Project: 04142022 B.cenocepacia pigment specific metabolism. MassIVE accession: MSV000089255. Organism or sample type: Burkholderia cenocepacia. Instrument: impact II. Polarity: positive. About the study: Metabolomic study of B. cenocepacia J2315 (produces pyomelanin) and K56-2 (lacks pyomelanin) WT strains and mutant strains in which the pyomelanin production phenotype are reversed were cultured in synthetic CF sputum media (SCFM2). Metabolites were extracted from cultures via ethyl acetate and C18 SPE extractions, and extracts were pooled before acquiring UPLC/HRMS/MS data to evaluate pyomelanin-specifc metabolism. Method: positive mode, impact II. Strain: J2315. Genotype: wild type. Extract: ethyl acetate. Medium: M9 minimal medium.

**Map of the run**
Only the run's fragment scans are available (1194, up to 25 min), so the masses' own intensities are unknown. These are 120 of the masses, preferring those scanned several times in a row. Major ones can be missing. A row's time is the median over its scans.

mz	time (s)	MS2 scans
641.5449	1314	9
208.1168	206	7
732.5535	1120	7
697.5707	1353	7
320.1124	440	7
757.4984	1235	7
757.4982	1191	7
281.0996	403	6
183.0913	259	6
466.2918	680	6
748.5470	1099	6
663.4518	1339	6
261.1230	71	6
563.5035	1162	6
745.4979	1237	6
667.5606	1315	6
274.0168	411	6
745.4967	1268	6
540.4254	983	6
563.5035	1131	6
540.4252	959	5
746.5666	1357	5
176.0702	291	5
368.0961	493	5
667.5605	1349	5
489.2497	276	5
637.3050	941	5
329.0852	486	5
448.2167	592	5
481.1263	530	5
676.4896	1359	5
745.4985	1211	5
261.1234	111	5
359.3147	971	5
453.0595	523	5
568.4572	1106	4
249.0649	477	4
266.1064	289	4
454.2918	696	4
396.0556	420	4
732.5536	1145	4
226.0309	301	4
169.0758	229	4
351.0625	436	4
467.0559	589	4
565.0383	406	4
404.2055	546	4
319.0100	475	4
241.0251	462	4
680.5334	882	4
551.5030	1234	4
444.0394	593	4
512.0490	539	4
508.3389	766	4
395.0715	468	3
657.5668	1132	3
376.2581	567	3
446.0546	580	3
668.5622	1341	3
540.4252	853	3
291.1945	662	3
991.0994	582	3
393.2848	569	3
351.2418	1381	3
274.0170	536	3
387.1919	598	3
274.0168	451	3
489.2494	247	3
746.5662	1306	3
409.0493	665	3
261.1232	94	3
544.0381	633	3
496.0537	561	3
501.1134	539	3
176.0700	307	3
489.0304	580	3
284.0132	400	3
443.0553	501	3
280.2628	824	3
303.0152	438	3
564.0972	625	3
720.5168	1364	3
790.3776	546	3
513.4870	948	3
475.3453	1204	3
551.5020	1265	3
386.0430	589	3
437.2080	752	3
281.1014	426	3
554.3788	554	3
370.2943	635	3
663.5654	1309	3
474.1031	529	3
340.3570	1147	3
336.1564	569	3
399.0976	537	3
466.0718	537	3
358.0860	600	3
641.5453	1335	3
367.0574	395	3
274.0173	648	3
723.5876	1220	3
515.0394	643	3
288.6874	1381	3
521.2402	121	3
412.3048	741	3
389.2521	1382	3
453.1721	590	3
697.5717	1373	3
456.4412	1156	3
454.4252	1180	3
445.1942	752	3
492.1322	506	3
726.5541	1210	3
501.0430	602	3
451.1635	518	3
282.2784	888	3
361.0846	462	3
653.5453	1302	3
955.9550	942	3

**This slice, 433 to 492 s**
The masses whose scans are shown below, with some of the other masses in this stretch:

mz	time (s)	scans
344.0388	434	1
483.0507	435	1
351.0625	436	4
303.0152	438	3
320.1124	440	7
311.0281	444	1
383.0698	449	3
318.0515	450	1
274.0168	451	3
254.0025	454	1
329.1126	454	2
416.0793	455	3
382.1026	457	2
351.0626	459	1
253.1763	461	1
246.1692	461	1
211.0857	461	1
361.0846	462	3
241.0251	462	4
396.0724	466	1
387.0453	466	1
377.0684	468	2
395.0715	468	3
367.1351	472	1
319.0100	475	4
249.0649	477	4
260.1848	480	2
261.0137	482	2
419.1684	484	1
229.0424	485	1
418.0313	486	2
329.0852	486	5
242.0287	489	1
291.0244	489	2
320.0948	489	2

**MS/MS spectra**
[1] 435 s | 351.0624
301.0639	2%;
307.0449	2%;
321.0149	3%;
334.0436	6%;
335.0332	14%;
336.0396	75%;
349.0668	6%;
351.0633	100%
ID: Candidate ion formulas, none certain: C15H15N2O6S+, score 0.17. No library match.

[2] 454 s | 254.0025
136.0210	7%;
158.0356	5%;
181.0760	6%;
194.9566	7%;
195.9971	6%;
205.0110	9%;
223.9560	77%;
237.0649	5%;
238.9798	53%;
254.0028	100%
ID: Candidate ion formulas, none certain: C11H9ClNO2S+, score 0.58; C4H10NNaO8P+, score 0.09. Top candidate: [M+H]+ of C11H8ClNO2S. If C11H9ClNO2S+: fragment formulas: 195.9971 C9H7ClNS+, 136.0210 C7H6NS+. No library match.

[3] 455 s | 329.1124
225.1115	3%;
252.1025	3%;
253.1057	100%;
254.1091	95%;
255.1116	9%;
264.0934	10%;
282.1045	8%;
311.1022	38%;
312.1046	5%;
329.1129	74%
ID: Precursor loses H2O to 311.1022. Candidate ion formulas, none certain: C18H18FN2OS+, score 0.60. Top candidate: [M+H]+ of C18H17FN2OS. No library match.

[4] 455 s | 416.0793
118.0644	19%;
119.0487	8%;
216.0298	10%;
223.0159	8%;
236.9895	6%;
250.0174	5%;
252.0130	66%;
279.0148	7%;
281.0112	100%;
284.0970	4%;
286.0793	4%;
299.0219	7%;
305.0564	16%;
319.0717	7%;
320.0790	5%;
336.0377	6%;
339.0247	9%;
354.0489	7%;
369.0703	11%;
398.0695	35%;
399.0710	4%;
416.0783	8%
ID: Precursor loses H2O to 398.0695. By mass alone: 118.0644 C8H8N+. Formula: undetermined. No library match.

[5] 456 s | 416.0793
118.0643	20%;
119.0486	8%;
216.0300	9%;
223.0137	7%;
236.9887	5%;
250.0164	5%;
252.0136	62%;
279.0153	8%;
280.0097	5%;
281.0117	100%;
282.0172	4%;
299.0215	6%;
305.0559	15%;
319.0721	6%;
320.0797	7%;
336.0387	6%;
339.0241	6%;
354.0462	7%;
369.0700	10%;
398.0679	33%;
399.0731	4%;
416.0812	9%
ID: The ion is best explained as C15H12FN9O3P+.
Fragment ions:
  m/z 118.0643 C8H8N+
  m/z 416.0812 precursor

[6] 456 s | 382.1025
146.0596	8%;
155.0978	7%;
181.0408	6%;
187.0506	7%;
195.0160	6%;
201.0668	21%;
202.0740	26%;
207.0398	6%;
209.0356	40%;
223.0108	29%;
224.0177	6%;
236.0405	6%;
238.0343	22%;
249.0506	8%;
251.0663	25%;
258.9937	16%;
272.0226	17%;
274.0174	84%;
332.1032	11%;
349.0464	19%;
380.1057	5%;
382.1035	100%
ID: Formula: undetermined. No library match.

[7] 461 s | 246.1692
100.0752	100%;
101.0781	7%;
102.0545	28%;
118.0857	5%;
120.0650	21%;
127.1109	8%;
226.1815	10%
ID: Candidate ion formulas, none certain: C12H24NO4+, score 0.81. If C12H24NO4+: assigned ions: 127.1109 C8H15O+, 120.0650 C4H10NO3+, 118.0857 C5H12NO2+, 102.0545 C4H8NO2+, 100.0752 C5H10NO+. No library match.

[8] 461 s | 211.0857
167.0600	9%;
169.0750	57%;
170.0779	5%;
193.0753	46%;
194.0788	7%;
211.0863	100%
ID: Best structure, with high confidence: 1-acetyl beta carboline, CC(=O)c1nccc2c1[nH]c1ccccc12 (C13H10N2O, [M+H]+). Class: Harmala alkaloids.
Chance of each structure for C13H10N2O [M+H]+:
  1-acetyl beta carboline, CC(=O)c1nccc2c1[nH]c1ccccc12 (0.93)
  other (0.07)
Fragment ions:
  m/z 167.0600 C11H7N2+
  m/z 169.0750 C11H9N2+
  m/z 193.0753 C13H9N2+
  m/z 211.0863 precursor

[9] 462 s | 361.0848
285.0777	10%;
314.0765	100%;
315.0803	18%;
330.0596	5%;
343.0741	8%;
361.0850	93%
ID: Formula only (level 4): C18H17FN2OS2, [M+H]+.
Fragment ions:
  m/z 314.0765 C18H18OS2+•
  m/z 343.0741 C18H16FN2S2+
  m/z 361.0850 precursor

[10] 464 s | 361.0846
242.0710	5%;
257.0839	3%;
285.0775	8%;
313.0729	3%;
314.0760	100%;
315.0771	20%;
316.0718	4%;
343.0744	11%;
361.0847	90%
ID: Precursor loses H2O to 343.0744. Candidate ion formulas, none certain: C17H14FN2O6+, score 0.59. Top candidate: [M+H]+ of C17H13FN2O6. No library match.

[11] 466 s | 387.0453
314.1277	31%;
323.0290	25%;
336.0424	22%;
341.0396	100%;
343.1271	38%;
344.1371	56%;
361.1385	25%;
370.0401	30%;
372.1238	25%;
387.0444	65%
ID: Precursor loses CH2O2 to 341.0396, CH2O2 + H2O to 323.0290. Formula: undetermined. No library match.

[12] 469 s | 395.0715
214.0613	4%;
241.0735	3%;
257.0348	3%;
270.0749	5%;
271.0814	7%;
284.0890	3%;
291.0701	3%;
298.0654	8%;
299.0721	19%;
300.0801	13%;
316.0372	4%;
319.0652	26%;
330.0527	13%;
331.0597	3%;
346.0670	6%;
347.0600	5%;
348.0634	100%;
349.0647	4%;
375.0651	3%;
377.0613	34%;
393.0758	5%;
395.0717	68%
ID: Precursor loses H2O to 377.0613. Candidate ion formulas, none certain: C17H16FN2O6S+, score 0.15. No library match.

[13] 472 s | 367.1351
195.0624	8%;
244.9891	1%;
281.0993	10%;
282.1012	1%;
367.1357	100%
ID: Ion formula C16H24NaO8+; adduct and structure open.
Fragment ions:
  m/z 195.0624 C8H12NaO4+
  m/z 281.0993 C12H18NaO6+
  m/z 367.1357 precursor

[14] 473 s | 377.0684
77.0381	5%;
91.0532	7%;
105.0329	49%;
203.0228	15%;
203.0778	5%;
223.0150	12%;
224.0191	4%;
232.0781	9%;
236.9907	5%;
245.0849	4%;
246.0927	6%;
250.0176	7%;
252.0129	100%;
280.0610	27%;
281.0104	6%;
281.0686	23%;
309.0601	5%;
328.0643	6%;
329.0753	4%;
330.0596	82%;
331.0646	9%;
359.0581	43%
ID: Precursor loses H2O to 359.0581. By mass alone: 91.0532 C7H7+. Formula: undetermined. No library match.

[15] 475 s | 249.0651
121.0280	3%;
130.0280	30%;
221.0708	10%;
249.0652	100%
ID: Best structure, with high confidence: Tryptanthrin, O=C1c2ccccc2-n2c1nc1ccccc1c2=O (C15H8N2O2, [M+H]+). Class: Diazanaphthalenes.
Chance of each structure for C15H8N2O2 [M+H]+:
  Tryptanthrin, O=C1c2ccccc2-n2c1nc1ccccc1c2=O (0.96)
  other (0.04)
Fragment ions:
  m/z 121.0280 C7H5O2+
  m/z 221.0708 C14H9N2O+
  m/z 249.0652 precursor

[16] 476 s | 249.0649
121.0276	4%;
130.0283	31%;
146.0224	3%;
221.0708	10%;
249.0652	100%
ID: Best structure, with high confidence: Tryptanthrin, O=C1c2ccccc2-n2c1nc1ccccc1c2=O (C15H8N2O2, [M+H]+). Class: Diazanaphthalenes.
Chance of each structure for C15H8N2O2 [M+H]+:
  Tryptanthrin, O=C1c2ccccc2-n2c1nc1ccccc1c2=O (0.96)
  other (0.04)
Fragment ions:
  m/z 121.0276 C7H5O2+
  m/z 221.0708 C14H9N2O+
  m/z 249.0652 precursor

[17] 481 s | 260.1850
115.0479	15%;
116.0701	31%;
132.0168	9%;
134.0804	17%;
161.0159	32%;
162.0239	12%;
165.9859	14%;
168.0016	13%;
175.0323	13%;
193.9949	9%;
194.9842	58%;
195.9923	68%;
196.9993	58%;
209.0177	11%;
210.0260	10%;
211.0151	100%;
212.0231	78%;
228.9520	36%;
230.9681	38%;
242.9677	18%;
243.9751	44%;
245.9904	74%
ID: By mass alone: 134.0804 C5H12NO3+, 116.0701 C5H10NO2+. Formula: undetermined. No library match.

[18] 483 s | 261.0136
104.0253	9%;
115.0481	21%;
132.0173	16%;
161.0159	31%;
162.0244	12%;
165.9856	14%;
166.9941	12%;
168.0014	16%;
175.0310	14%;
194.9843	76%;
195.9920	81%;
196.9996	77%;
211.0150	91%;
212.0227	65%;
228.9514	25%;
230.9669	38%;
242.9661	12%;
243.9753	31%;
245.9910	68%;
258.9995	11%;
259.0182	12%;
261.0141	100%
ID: Candidate ion formulas, none certain: C9H10O7P+, score 0.11. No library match.

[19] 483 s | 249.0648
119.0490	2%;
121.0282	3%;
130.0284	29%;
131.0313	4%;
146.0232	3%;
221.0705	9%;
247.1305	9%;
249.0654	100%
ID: Best structure, with high confidence: Tryptanthrin, O=C1c2ccccc2-n2c1nc1ccccc1c2=O (C15H8N2O2, [M+H]+). Class: Diazanaphthalenes.
Chance of each structure for C15H8N2O2 [M+H]+:
  Tryptanthrin, O=C1c2ccccc2-n2c1nc1ccccc1c2=O (0.94)
  other (0.06)
Fragment ions:
  m/z 121.0282 C7H5O2+
  m/z 221.0705 C14H9N2O+
  m/z 249.0654 precursor

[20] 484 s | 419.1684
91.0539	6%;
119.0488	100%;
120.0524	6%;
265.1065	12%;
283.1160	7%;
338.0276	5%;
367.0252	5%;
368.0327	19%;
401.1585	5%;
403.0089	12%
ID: C22H27O8+; most likely C22H26O8 as [M+H]+. No structure assigned.
Fragment ions:
  m/z 91.0539 C7H7+
  m/z 119.0488 C8H7O+
  m/z 265.1065 C14H17O5+
  m/z 283.1160 C14H19O6+
  m/z 401.1585 C22H25O7+

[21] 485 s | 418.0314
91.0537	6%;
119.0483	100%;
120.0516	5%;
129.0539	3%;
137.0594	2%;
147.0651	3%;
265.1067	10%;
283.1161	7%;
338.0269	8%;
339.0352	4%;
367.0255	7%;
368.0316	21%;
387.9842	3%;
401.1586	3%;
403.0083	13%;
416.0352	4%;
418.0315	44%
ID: By mass alone: 91.0537 C7H7+. Candidate ion formulas, none certain: C19H13ClNO8+, score 0.18; C18H13NO9P+, score 0.10. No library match.

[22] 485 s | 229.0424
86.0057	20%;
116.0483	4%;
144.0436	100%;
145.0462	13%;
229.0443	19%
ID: C12H9N2OS+; most likely C12H8N2OS as [M+H]+. No structure assigned.
Fragment ions:
  m/z 86.0057 C3H4NS+
  m/z 116.0483 C8H6N+
  m/z 144.0436 C9H6NO+
  m/z 229.0443 precursor

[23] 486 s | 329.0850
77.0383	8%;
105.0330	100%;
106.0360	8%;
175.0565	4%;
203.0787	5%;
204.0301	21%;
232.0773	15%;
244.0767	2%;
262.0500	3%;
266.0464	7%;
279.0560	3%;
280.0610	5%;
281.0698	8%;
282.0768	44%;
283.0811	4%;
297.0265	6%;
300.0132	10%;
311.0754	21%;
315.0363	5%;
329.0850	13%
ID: Precursor loses H2O to 311.0754. By mass alone: 77.0383 C6H5+. Formula: undetermined. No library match.

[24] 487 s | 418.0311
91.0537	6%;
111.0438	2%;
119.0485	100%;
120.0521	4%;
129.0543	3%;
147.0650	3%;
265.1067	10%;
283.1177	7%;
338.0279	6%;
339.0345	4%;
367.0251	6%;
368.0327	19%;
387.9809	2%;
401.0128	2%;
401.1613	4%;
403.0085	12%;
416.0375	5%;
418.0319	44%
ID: By mass alone: 91.0537 C7H7+. Candidate ion formulas, none certain: C19H13ClNO8+, score 0.15; C18H13NO9P+, score 0.10. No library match.

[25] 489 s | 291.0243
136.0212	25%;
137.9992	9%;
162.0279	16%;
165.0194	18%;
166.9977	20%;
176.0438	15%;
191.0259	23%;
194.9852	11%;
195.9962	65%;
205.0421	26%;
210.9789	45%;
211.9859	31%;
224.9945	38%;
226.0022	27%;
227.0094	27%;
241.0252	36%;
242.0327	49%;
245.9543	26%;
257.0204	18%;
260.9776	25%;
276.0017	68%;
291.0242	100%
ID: Precursor loses CH2O2 + H2O to 227.0094. Candidate ion formulas, none certain: C10H12FN2O3S2+, score 0.19. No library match.

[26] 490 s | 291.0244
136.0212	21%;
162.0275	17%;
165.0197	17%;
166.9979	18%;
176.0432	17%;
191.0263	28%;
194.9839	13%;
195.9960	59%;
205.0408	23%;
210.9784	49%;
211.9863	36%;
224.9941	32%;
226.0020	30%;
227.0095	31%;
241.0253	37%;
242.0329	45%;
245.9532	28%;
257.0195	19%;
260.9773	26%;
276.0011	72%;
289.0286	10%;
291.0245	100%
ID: Precursor loses CH2O2 + H2O to 227.0095. Candidate ion formulas, none certain: C8H11F3O6P+, score 0.90; C10H12FN2O3S2+, score 0.10. Top candidate: [M+H]+ of C8H10F3O6P. If C8H11F3O6P+: fragments: 260.9773 C6H5F3O6P+, 241.0253 C7H11FO6P+, 227.0095 C6H9FO6P+, 224.9941 C6H7FO6P+, 210.9784 C5H5FO6P+, 194.9839 C5H5FO5P+. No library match.

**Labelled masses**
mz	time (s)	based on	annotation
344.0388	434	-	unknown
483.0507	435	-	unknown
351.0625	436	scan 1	unknown
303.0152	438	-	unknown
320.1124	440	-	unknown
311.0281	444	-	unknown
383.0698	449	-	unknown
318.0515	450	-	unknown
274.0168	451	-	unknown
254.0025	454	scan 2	unknown
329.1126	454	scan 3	unknown
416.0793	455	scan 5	C15H12FN9O3P+
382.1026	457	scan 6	unknown
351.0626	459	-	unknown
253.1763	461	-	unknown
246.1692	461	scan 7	unknown
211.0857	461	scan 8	1-acetyl beta carboline, C13H10N2O [M+H]+
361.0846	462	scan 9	probably C18H17FN2OS2 [M+H]+
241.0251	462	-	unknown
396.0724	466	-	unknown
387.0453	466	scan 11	unknown
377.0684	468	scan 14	unknown
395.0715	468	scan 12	unknown
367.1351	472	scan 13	C16H24NaO8+
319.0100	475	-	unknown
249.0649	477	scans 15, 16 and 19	Tryptanthrin, C15H8N2O2 [M+H]+
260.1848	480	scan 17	unknown
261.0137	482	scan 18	unknown
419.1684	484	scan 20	probably C22H26O8 [M+H]+
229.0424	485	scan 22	probably C12H8N2OS [M+H]+
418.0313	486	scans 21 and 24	unknown
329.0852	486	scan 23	unknown
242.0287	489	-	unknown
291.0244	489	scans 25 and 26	unknown
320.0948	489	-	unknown